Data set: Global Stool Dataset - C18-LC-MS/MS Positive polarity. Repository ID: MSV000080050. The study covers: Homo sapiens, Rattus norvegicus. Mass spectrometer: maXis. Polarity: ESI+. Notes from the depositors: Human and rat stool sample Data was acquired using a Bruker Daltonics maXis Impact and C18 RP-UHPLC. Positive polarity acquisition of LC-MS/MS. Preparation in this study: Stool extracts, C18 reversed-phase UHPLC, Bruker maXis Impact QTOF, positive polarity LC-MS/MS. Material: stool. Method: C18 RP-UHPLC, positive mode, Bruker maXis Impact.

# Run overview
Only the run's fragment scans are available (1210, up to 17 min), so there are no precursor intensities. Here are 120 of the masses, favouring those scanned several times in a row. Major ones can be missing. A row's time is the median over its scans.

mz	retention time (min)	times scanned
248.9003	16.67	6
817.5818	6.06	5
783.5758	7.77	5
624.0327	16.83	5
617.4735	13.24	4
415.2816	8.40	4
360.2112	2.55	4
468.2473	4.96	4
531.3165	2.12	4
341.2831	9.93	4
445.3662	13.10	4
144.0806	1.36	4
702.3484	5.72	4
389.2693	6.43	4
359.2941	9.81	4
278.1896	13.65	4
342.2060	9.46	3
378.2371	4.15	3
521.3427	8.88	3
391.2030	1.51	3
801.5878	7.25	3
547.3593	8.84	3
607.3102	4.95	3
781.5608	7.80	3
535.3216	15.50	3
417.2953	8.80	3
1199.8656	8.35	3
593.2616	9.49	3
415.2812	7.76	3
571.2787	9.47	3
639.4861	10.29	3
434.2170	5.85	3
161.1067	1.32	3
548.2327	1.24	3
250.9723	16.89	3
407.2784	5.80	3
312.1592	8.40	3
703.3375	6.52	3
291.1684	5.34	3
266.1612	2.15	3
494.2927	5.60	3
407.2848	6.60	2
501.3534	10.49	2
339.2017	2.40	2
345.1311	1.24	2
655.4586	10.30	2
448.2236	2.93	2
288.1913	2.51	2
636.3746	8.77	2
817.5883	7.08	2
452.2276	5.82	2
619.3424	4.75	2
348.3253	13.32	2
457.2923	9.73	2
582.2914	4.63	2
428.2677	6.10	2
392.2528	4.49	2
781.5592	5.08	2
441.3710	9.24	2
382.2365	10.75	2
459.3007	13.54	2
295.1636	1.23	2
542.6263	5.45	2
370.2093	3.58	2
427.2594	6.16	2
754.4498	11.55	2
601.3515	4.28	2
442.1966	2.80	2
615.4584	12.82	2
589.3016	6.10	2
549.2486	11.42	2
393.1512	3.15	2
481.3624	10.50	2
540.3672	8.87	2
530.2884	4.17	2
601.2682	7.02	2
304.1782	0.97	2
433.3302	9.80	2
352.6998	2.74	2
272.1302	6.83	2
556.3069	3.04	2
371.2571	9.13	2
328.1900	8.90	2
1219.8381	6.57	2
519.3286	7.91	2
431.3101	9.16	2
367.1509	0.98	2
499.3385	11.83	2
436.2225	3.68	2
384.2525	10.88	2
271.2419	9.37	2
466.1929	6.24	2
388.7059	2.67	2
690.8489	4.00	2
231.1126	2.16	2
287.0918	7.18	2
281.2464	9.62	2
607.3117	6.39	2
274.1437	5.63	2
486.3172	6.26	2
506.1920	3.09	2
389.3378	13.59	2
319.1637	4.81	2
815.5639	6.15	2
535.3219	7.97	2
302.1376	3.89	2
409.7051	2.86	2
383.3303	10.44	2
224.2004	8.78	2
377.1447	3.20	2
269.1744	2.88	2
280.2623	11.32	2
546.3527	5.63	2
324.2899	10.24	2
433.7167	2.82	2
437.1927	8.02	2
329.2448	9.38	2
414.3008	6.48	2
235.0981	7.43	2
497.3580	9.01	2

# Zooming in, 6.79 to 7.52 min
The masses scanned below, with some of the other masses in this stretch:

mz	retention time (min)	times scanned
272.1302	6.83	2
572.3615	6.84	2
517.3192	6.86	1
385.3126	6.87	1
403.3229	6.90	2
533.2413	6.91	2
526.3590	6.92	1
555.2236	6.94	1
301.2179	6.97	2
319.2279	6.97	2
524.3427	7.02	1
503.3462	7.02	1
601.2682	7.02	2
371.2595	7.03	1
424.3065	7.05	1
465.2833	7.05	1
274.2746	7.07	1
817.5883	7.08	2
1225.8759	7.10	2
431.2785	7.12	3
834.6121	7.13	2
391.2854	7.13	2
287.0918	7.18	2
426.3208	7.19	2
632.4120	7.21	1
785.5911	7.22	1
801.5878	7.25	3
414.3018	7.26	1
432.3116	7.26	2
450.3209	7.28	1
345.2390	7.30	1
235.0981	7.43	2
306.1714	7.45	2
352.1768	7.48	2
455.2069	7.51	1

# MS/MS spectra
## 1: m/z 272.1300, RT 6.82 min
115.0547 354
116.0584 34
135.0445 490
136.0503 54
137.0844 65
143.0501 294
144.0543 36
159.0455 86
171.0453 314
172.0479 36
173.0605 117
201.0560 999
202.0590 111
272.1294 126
Neutral formula C16H17NO3 ([M+H]+); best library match Piperyline, SMILES O=C(C=CC=Cc1ccc2c(c1)OCO2)N1CCCC1. Belongs to Organoheterocyclic compounds > Benzodioxoles.
Peak assignments: 272.1294: C16H18NO3+ (precursor) | 173.0605: C11H9O2+ from *C=CC=Cc1ccc2c(c1)OCO2 | 171.0453: C11H7O2+ loss of C5H11NO | 143.0501: C10H7O+ loss of C6H11NO2 | 135.0445: C8H7O2+ loss of C8H11NO | 115.0547: C9H7+ loss of C7H11NO3

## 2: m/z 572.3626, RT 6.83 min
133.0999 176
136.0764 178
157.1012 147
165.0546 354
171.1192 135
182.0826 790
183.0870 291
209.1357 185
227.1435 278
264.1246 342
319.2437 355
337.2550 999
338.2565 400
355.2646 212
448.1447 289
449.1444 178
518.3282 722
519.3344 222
Best ion formula, uncertain: C33H50NO7+. Confidence 0.56. Likely class: Steroids and steroid derivatives.
Peak assignments: 518.3282: C33H44NO4+ loss of 3 H2O | 355.2646: C24H35O2+ | 264.1246: C14H18NO4+ | 227.1435: C16H19O+ | 209.1357: C9H21O5+ | 182.0826: C9H12NO3+ | 165.0546: C9H9O3+ | 157.1012: C12H13+ | 133.0999: C10H13+

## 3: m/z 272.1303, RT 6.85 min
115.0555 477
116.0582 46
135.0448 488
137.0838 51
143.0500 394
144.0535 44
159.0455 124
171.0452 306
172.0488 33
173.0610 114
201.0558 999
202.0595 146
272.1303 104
Level 2: Piperyline | C16H17NO3 | [M+H]+ | O=C(C=CC=Cc1ccc2c(c1)OCO2)N1CCCC1. Compound class: Organoheterocyclic compounds / Benzodioxoles.
Peak assignments: 272.1303: C16H18NO3+ (precursor) | 201.0558: C12H9O3+ from *C(=O)C=CC=Cc1ccc2c(c1)OCO2 | 173.0610: C11H9O2+ from *C=CC=Cc1ccc2c(c1)OCO2 | 171.0452: C11H7O2+ loss of C5H11NO | 143.0500: C10H7O+ loss of C6H11NO2 | 135.0448: C8H7O2+ loss of C8H11NO | 115.0555: C9H7+ loss of C7H11NO3

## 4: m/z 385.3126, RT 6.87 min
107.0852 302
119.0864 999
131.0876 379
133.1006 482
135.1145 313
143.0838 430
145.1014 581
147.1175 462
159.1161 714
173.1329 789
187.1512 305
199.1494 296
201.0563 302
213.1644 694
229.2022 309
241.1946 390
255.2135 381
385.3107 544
Composition C26H41O2+; not identified further. This scan alone may not settle the call. Confidence 0.97.
Peak assignments: 385.3107: C26H41O2+ (precursor) | 241.1946: C18H25+ loss of C8H16O2 | 213.1644: C16H21+ loss of C10H20O2 | 199.1494: C15H19+ loss of C11H22O2 | 173.1329: C13H17+ | 159.1161: C12H15+ | 147.1175: C11H15+ | 145.1014: C11H13+ | 143.0838: C11H11+ | 133.1006: C10H13+ | 119.0864: C9H11+ | 107.0852: C8H11+

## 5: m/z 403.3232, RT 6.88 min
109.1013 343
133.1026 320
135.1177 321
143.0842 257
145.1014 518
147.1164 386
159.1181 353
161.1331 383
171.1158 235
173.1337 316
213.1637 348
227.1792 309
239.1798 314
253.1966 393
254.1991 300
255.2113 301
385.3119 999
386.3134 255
Composition C26H43O3+; not identified further. This scan alone may not settle the call. Confidence 0.96.
Peak assignments: 385.3119: C26H41O2+ loss of H2O | 255.2113: C19H27+ loss of C7H16O3 | 227.1792: C17H23+ loss of C9H20O3 | 213.1637: C16H21+ loss of C10H22O3 | 173.1337: C13H17+ | 171.1158: C13H15+ | 161.1331: C12H17+ | 147.1164: C11H15+ | 145.1014: C11H13+ | 143.0842: C11H11+ | 135.1177: C10H15+ | 109.1013: C8H13+
Possible structures (probability): CC(CCC(O)CCO)C1CCC2C3C(O)CC4CC(O)CCC4(C)C3CC(O)C12C as [M+H-2H2O]+ (18%) | C=C1C(O)CC(=CC=C2CCCC3(C)C2CCC3C(C)CCCC(C)O)CC1O as [M+H]+ (5%) | other (77%)

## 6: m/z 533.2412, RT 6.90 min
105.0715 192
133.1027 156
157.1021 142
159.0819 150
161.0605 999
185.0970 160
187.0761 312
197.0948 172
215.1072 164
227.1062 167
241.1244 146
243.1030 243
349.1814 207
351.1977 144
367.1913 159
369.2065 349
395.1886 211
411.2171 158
Likely formula C28H36O10 ([M+H]+, ion C28H37O10+). This scan alone may not settle the call. Confidence 0.92.
Peak assignments: 395.1886: C17H31O10+ loss of C11H6 | 369.2065: C23H29O4+ loss of C5H8O6 | 243.1030: C15H15O3+ | 227.1062: C15H15O2+ | 215.1072: C14H15O2+ | 197.0948: C14H13O+ | 187.0761: C12H11O2+ | 185.0970: C13H13O+ | 161.0605: C10H9O2+ | 157.1021: C12H13+
Possible structures for C28H36O10 [M+H]+ (probability): Nomilinic acid, CC(=O)OC(CC(=O)O)C1(C)C(C(C)(C)O)CC(=O)C2(C)C1CCC1(C)C(c3ccoc3)OC(=O)C3OC312 (44%) | CC(=O)OC(C)(C)C1C(=O)CC2(C)C(CCC3(C)C(c4ccoc4)OC(=O)C4OC432)C1(C)C(O)CC(=O)O (5%) | CC(=O)OC1CC2C(C)(C)OC(=O)CC(O)C2(C)C2C(O)CC3(C)C(c4ccoc4)OC(=O)C4OC43C12C (4%) | other (47%)

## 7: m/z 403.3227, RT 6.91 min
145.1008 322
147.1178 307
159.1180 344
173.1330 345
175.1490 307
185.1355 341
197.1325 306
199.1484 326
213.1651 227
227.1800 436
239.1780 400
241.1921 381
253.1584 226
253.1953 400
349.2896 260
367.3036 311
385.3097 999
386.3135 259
Best ion formula, uncertain: C26H43O3+. Confidence 0.80. Likely class: Steroids and steroid derivatives.
Peak assignments: 385.3097: C26H41O2+ loss of H2O | 349.2896: C26H37+ loss of 3 H2O | 241.1921: C18H25+ loss of C8H18O3 | 227.1800: C17H23+ loss of C9H20O3 | 213.1651: C16H21+ loss of C10H22O3 | 199.1484: C15H19+ | 197.1325: C15H17+ | 175.1490: C13H19+ | 173.1330: C13H17+ | 159.1180: C12H15+ | 147.1178: C11H15+ | 145.1008: C11H13+

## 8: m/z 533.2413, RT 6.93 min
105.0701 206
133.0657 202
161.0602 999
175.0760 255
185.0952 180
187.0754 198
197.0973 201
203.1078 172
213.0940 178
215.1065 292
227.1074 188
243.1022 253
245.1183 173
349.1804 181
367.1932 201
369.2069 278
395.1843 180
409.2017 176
Likely formula C28H36O10 ([M+H]+, ion C28H37O10+). Confidence 0.91.
Peak assignments: 395.1843: C24H27O5+ loss of C4H10O5 | 349.1804: C23H25O3+ loss of C5H12O7 | 245.1183: C15H17O3+ | 243.1022: C15H15O3+ | 227.1074: C15H15O2+ | 215.1065: C14H15O2+ | 213.0940: C7H17O7+ | 203.1078: C13H15O2+ | 197.0973: C14H13O+ | 187.0754: C12H11O2+ | 185.0952: C13H13O+ | 175.0760: C11H11O2+ | 161.0602: C10H9O2+ | 133.0657: C9H9O+ | 105.0701: C8H9+
Possible structures for C28H36O10 [M+H]+ (probability): Nomilinic acid, CC(=O)OC(CC(=O)O)C1(C)C(C(C)(C)O)CC(=O)C2(C)C1CCC1(C)C(c3ccoc3)OC(=O)C3OC312 (33%) | CC(=O)OC(C)(C)C1C(=O)CC2(C)C(CCC3(C)C(c4ccoc4)OC(=O)C4OC432)C1(C)C(O)CC(=O)O (6%) | CC(=O)OC1CC2C(C)(C)OC(=O)CC(O)C2(C)C2C(O)CC3(C)C(c4ccoc4)OC(=O)C4OC43C12C (5%) | other (56%)

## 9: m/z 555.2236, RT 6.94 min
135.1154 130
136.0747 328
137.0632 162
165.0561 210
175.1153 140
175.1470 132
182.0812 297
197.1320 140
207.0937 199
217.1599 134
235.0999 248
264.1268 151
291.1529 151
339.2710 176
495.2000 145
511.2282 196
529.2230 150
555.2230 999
Comes out with scan 6, and the two masses fit one molecule, C28H36O10, as [M+H]+ there and [M+Na]+ here. That would make the ion C28H36NaO10+.

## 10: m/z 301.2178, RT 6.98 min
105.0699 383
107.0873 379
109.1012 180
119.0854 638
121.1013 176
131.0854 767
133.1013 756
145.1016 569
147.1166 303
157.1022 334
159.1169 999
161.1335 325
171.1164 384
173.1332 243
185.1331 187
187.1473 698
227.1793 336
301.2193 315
Composition C20H29O2+; not identified further. Confidence 0.98.
Peak assignments: 227.1793: C17H23+ loss of C3H6O2 | 187.1473: C14H19+ loss of C6H10O2 | 185.1331: C14H17+ loss of C6H12O2 | 173.1332: C13H17+ loss of C7H12O2 | 171.1164: C13H15+ loss of C7H14O2 | 161.1335: C12H17+ loss of C8H12O2 | 159.1169: C12H15+ loss of C8H14O2 | 157.1022: C12H13+ loss of C8H16O2 | 147.1166: C11H15+ loss of C9H14O2 | 145.1016: C11H13+ loss of C9H16O2 | 133.1013: C10H13+ loss of C10H16O2 | 131.0854: C10H11+ loss of C10H18O2 | 121.1013: C9H13+ loss of C11H16O2 | 119.0854: C9H11+ loss of C11H18O2 | 109.1012: C8H13+ loss of C12H16O2 | 105.0699: C8H9+ loss of C12H20O2

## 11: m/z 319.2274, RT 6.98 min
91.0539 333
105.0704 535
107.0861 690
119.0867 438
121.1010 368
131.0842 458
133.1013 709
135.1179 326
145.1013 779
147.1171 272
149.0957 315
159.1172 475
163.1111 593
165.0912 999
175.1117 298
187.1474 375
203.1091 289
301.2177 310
Composition C20H31O3+; not identified further. Confidence 1.00.
Peak assignments: 301.2177: C20H29O2+ loss of H2O | 187.1474: C14H19+ loss of C6H12O3 | 175.1117: C12H15O+ loss of C8H16O2 | 165.0912: C10H13O2+ loss of C10H18O | 163.1111: C11H15O+ loss of C9H16O2 | 159.1172: C12H15+ loss of C8H16O3 | 149.0957: C10H13O+ loss of C10H18O2 | 147.1171: C11H15+ loss of C9H16O3 | 145.1013: C11H13+ loss of C9H18O3 | 135.1179: C10H15+ loss of C10H16O3 | 133.1013: C10H13+ loss of C10H18O3 | 131.0842: C10H11+ loss of C10H20O3 | 121.1010: C9H13+ loss of C11H18O3 | 119.0867: C9H11+ | 107.0861: C8H11+ | 105.0704: C8H9+ | 91.0539: C7H7+
Possible structures for C20H32O4 [M+H-H2O]+ (probability): Dihydroflexibilide, CC1=CCCC(C)(O)C2CC(CCC3(C)OC3CC1)C(C)C(=O)O2 (6%) | C=C1CCC2C(C)(C(=O)O)CCCC2(C)C1CCC(=CCO)CO (5%) | other (89%)

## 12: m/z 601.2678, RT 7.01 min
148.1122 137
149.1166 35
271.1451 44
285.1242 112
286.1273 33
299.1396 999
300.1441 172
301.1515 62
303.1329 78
Composition C33H37N4O7+; not identified further. Confidence 0.95. Likely class: Tetrapyrroles and derivatives.
Peak assignments: 303.1329: C16H19N2O4+ | 148.1122: C10H14N+

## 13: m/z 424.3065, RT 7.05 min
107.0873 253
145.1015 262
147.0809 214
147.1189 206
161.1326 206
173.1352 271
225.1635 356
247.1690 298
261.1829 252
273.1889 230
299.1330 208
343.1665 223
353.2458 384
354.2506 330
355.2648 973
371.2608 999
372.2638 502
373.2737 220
Composition C24H42NO5+; not identified further. Confidence 1.00. Likely class: Steroids and steroid derivatives.
Peak assignments: 371.2608: C24H35O3+ loss of 2 H2O + NH3 | 353.2458: C24H33O2+ | 261.1829: C17H25O2+ loss of C7H17NO3 | 247.1690: C16H23O2+ loss of C8H19NO3 | 225.1635: C17H21+ | 161.1326: C12H17+ | 147.0809: C10H11O+ | 145.1015: C11H13+
Possible structures (probability): 3-Dehydrocholic acid, CC(CCC(=O)O)C1CCC2C3C(O)CC4CC(=O)CCC4(C)C3CC(O)C12C as [M+NH4]+ (28%) | CC(CCC(=O)O)C1CCC2C3C(O)CC4CC(N)(O)CCC4(C)C3CC(O)C12C as [M+H]+ (6%) | other (66%)

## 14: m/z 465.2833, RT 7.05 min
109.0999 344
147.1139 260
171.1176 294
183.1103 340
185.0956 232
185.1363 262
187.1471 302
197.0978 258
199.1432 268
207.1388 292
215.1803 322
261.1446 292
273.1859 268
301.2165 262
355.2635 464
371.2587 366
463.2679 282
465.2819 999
Best ion formula, uncertain: C26H41O7+. Confidence 0.68.
Peak assignments: 465.2819: C26H41O7+ (precursor) | 371.2587: C24H35O3+ loss of C2H6O4 | 355.2635: C24H35O2+ loss of C2H6O5 | 301.2165: C20H29O2+ loss of C6H12O5 | 273.1859: C18H25O2+ loss of C8H16O5 | 215.1803: C16H23+ | 207.1388: C13H19O2+ | 187.1471: C14H19+ | 185.0956: C13H13O+ | 171.1176: C13H15+ | 109.0999: C8H13+

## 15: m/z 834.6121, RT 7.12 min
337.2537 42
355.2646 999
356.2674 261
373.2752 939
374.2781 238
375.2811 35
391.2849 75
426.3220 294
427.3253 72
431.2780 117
Composition C48H84NO10+; not identified further. Confidence 0.97.
Peak assignments: 431.2780: C26H39O5+ | 426.3220: C24H44NO5+ | 391.2849: C24H39O4+ | 355.2646: C24H35O2+ | 337.2537: C24H33O+

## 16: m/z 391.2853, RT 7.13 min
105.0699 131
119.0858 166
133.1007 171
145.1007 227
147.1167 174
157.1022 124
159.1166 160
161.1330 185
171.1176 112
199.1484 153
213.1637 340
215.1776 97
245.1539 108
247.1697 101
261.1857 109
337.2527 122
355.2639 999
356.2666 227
Composition C24H39O4+; not identified further. Confidence 0.97. Likely class: Steroids and steroid derivatives. This scan alone may not settle the call.
Peak assignments: 355.2639: C24H35O2+ loss of 2 H2O | 337.2527: C24H33O+ loss of 3 H2O | 261.1857: C17H25O2+ loss of C7H14O2 | 247.1697: C16H23O2+ loss of C8H16O2 | 245.1539: C16H21O2+ loss of C8H18O2 | 215.1776: C16H23+ loss of C8H16O4 | 213.1637: C16H21+ loss of C8H18O4 | 199.1484: C15H19+ loss of C9H20O4 | 171.1176: C13H15+ | 161.1330: C12H17+ | 159.1166: C12H15+ | 157.1022: C12H13+ | 147.1167: C11H15+ | 145.1007: C11H13+ | 133.1007: C10H13+ | 119.0858: C9H11+ | 105.0699: C8H9+

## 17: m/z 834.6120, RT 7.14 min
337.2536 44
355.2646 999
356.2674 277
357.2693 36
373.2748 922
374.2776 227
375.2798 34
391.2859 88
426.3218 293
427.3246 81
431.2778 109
Composition C48H84NO10+; not identified further. Confidence 0.97.
Peak assignments: 431.2778: C26H39O5+ | 426.3218: C24H44NO5+ | 373.2748: C24H37O3+ | 355.2646: C24H35O2+ | 337.2536: C24H33O+

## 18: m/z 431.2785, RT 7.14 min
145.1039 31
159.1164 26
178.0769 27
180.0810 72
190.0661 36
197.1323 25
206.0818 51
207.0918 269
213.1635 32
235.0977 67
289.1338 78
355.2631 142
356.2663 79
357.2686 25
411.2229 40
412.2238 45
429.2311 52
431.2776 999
Composition C24H40NaO5+; not identified further. This scan alone may not settle the call.

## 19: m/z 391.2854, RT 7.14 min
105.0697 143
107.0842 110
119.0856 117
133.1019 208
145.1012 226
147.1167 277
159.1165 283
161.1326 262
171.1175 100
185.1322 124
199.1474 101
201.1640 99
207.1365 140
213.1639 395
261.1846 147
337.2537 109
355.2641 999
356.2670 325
C24H40O5, seen as [M+H-H2O]+. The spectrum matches cholic acid, C12CC(O)CCC1(C)C1CC(O)C3(C)C(C(C)CCC(=O)O)CCC3C1C(O)C2 (MSI level 2). Alternative with the same formula: Cygnocholic acid (CC(CCC(=O)O)C1CC(O)C2C3C(O)CC4CC(O)CCC4(C)C3CCC12C).
Peak assignments: 355.2641: C24H35O2+ loss of 2 H2O | 337.2537: C24H33O+ loss of 3 H2O | 261.1846: C17H25O2+ loss of C7H14O2 | 213.1639: C16H21+ loss of C8H18O4 | 207.1365: C13H19O2+ loss of C11H20O2 | 201.1640: C15H21+ loss of C9H18O4 | 199.1474: C15H19+ loss of C9H20O4 | 185.1322: C14H17+ | 171.1175: C13H15+ | 161.1326: C12H17+ | 159.1165: C12H15+ | 147.1167: C11H15+ | 145.1012: C11H13+ | 133.1019: C10H13+ | 119.0856: C9H11+ | 107.0842: C8H11+ | 105.0697: C8H9+

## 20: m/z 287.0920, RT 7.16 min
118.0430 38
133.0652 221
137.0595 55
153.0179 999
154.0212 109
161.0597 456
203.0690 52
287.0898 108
Level 2: isosakuranetin | C16H14O5 | [M+H]+ | C1(=O)CC(c2ccc(OC)cc2)Oc2cc(O)cc(O)c21. Class: Phenylpropanoids and polyketides / Flavonoids.
Peak assignments: 287.0898: C16H15O5+ (precursor) | 161.0597: C10H9O2+ loss of C6H6O3 | 153.0179: C7H5O4+ loss of C9H10O | 137.0595: C8H9O2+ loss of C8H6O3 | 133.0652: C9H9O+ loss of C7H6O4

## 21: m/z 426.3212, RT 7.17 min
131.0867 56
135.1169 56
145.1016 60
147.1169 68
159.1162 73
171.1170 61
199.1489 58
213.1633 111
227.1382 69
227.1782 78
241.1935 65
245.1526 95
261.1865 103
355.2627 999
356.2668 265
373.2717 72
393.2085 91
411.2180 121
Level 3: C24H40O5 | [M+NH4]+ | cholic acid or isomer | CC(CCC(=O)O)C1CCC2C3C(O)CC4CC(O)CCC4(C)C3CC(O)C12C.
Peak assignments: 355.2627: C24H35O2+ | 227.1782: C17H23+ | 213.1633: C16H21+ | 199.1489: C15H19+ | 171.1170: C13H15+ | 159.1162: C12H15+ | 147.1169: C11H15+ | 145.1016: C11H13+ | 135.1169: C10H15+ | 131.0867: C10H11+

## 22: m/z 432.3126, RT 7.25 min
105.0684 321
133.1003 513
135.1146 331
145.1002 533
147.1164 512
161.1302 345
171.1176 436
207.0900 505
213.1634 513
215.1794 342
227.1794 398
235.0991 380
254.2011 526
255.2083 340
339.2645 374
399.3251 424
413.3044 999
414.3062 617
Composition C26H42NO4+; not identified further. Confidence 0.98. Likely class: Steroids and steroid derivatives. This scan alone may not settle the call.
Peak assignments: 339.2645: C24H35O+ loss of C2H7NO3 | 255.2083: C19H27+ loss of C7H15NO4 | 227.1794: C17H23+ | 215.1794: C16H23+ | 213.1634: C16H21+ | 171.1176: C13H15+ | 147.1164: C11H15+ | 145.1002: C11H13+ | 133.1003: C10H13+ | 105.0684: C8H9+

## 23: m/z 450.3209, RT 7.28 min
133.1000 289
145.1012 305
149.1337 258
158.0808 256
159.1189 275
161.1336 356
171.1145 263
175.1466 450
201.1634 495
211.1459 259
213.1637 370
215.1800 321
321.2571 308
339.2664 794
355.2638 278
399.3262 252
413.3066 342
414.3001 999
Formula C26H43NO5, ion [M+H]+. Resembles Glycoursodeoxycholic acid (CC(CCC(=O)NCC(=O)O)C1CCC2C3C(O)CC4CC(O)CCC4(C)C3CCC12C) but not peak for peak; possibly an isomer. The isomer glycodeoxycholic acid (CC(CCC(=O)NCC(=O)O)C1CCC2C3CCC4CC(O)CCC4(C)C3CC(O)C12C) fits about as well.
Peak assignments: 414.3001: C26H40NO3+ loss of 2 H2O | 339.2664: C24H35O+ | 321.2571: C24H33+ | 215.1800: C16H23+ | 213.1637: C16H21+ | 211.1459: C16H19+ | 201.1634: C15H21+ | 175.1466: C13H19+ | 171.1145: C13H15+ | 161.1336: C12H17+ | 158.0808: C7H12NO3+ | 149.1337: C11H17+ | 145.1012: C11H13+ | 133.1000: C10H13+

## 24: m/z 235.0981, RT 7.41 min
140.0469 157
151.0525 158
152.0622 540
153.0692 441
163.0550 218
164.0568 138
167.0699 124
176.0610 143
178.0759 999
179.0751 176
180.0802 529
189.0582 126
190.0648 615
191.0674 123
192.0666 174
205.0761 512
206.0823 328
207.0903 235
Likely formula C14H10N4 ([M+H]+, ion C14H11N4+).

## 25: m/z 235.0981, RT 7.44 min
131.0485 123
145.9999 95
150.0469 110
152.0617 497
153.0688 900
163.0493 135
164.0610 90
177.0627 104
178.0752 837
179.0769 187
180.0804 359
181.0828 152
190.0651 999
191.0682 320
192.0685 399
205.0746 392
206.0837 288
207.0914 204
Likely formula C14H10N4 ([M+H]+, ion C14H11N4+).

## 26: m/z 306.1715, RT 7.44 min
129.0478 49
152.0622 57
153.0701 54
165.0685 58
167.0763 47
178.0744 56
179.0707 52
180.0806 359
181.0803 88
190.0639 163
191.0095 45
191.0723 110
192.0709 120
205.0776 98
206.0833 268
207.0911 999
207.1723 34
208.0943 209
Likely formula C18H19N5 ([M+H]+, ion C18H20N5+). Confidence 0.86. Likely class: Benzene and substituted derivatives.
Peak assignments: 207.0911: C14H11N2+ loss of C4H9N3 | 205.0776: C14H9N2+ loss of C4H11N3 | 190.0639: C14H8N+ loss of C4H12N4 | 180.0806: C13H10N+ loss of C5H10N4 | 165.0685: C13H9+ loss of C5H11N5 | 153.0701: C12H9+ loss of C6H11N5

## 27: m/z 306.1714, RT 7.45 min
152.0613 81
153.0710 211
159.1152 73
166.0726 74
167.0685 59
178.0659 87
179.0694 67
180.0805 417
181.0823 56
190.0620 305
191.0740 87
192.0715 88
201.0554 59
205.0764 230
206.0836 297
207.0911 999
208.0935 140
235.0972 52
Likely formula C18H19N5 ([M+H]+, ion C18H20N5+). Confidence 0.85. Likely class: Benzene and substituted derivatives.
Peak assignments: 235.0972: C14H11N4+ loss of C4H9N | 207.0911: C14H11N2+ loss of C4H9N3 | 205.0764: C14H9N2+ loss of C4H11N3 | 180.0805: C13H10N+ loss of C5H10N4 | 178.0659: C13H8N+ loss of C5H12N4 | 159.1152: C12H15+ loss of C6H5N5 | 153.0710: C12H9+ loss of C6H11N5

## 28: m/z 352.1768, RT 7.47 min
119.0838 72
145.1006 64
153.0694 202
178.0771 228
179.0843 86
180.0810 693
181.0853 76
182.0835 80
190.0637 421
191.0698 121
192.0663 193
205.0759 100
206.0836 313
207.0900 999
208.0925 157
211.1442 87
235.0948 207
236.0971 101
Tentatively CC(C)C(NCc1ccc(-c2ccccc2-c2nn[nH]n2)cc1)C(=O)O (C19H21N5O2, [M+H]+). Confidence 0.58.
Peak assignments: 235.0948: C14H11N4+ loss of C5H11NO2 | 207.0900: C14H11N2+ loss of C5H11N3O2 | 205.0759: C14H9N2+ loss of C5H13N3O2 | 190.0637: C14H8N+ loss of C5H14N4O2 | 180.0810: C13H10N+ loss of C6H12N4O2 | 179.0843: C14H11+ loss of C5H11N5O2 | 153.0694: C12H9+ loss of C7H13N5O2 | 145.1006: C11H13+ | 119.0838: C9H11+
Possible structures for C19H21N5O2 [M+H]+ (probability): CC(C)C(NCc1ccc(-c2ccccc2-c2nn[nH]n2)cc1)C(=O)O (58%) | other (42%)

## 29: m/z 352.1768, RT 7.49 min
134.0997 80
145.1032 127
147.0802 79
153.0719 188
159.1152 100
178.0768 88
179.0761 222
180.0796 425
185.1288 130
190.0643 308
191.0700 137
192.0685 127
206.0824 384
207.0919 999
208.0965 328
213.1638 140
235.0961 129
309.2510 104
Tentatively CC(C)C(NCc1ccc(-c2ccccc2-c2nn[nH]n2)cc1)C(=O)O (C19H21N5O2, [M+H]+). This scan alone may not settle the call. Confidence 0.56.
Peak assignments: 235.0961: C14H11N4+ loss of C5H11NO2 | 213.1638: C16H21+ loss of C3HN5O2 | 207.0919: C14H11N2+ loss of C5H11N3O2 | 190.0643: C14H8N+ loss of C5H14N4O2 | 185.1288: C9H17N2O2+ loss of C10H5N3 | 180.0796: C13H10N+ loss of C6H12N4O2 | 159.1152: C12H15+ loss of C7H7N5O2 | 147.0802: C10H11O+
Possible structures for C19H21N5O2 [M+H]+ (probability): CC(C)C(NCc1ccc(-c2ccccc2-c2nn[nH]n2)cc1)C(=O)O (56%) | other (44%)

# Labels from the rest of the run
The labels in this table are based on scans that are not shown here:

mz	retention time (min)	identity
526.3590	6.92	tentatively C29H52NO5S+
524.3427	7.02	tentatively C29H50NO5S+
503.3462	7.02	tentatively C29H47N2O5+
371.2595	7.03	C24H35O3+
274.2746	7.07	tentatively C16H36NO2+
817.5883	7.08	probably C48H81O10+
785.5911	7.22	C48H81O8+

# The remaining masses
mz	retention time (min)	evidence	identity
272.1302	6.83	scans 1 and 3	putatively Piperyline, C16H17NO3 [M+H]+
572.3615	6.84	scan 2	tentatively C33H50NO7+
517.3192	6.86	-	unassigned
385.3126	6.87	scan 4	probably C26H41O2+
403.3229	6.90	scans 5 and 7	probably C26H43O3+
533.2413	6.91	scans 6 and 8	probably C28H36O10 [M+H]+
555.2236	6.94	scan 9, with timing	probably [M+Na]+ of the molecule that gives 533.2413 (C28H36O10)
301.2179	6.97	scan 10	C20H29O2+
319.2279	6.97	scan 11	C20H31O3+
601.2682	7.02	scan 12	C33H37N4O7+
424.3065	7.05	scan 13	C24H42NO5+
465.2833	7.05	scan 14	tentatively C26H41O7+
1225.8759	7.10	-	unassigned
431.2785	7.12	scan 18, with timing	probably [M+Na]+ of the molecule that gives 426.3208 (tentatively cholic acid or an isomer)
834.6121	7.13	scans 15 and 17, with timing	probably [2M+NH4]+ of the molecule that gives 426.3208 (tentatively cholic acid or an isomer)
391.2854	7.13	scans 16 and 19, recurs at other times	putatively cholic acid or an isomer, C24H40O5 [M+H-H2O]+ (perhaps background, or a peak's tail)
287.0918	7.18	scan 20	putatively isosakuranetin, C16H14O5 [M+H]+
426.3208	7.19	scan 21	tentatively cholic acid or an isomer, C24H40O5 [M+NH4]+
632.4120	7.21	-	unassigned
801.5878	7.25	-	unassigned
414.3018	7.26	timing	probably [M+H-2H2O]+ of the molecule that gives 450.3209 (tentatively Glycoursodeoxycholic acid or an isomer)
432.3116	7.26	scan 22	probably C26H42NO4+
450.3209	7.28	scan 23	tentatively Glycoursodeoxycholic acid or an isomer, C26H43NO5 [M+H]+
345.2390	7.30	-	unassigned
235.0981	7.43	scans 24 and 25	probably C14H10N4 [M+H]+
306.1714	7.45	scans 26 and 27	probably C18H19N5 [M+H]+
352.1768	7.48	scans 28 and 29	tentatively CC(C)C(NCc1ccc(-c2ccccc2-c2nn[nH]n2)cc1)C(=O)O, C19H21N5O2 [M+H]+
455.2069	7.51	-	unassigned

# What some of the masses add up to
- At 6.91 min, 2 masses probably come from one molecule, C28H36O10: 533.2413 [M+H]+ and 555.2236 [M+Na]+.
- At 7.19 min, 3 masses probably come from one molecule, tentatively cholic acid or an isomer (C24H40O5): 426.3208 [M+NH4]+, 431.2785 [M+Na]+ and 834.6121 [2M+NH4]+.
- At 7.28 min, 2 masses probably come from one molecule, tentatively Glycoursodeoxycholic acid or an isomer (C26H43NO5): 450.3209 [M+H]+ and 414.3018 [M+H-2H2O]+.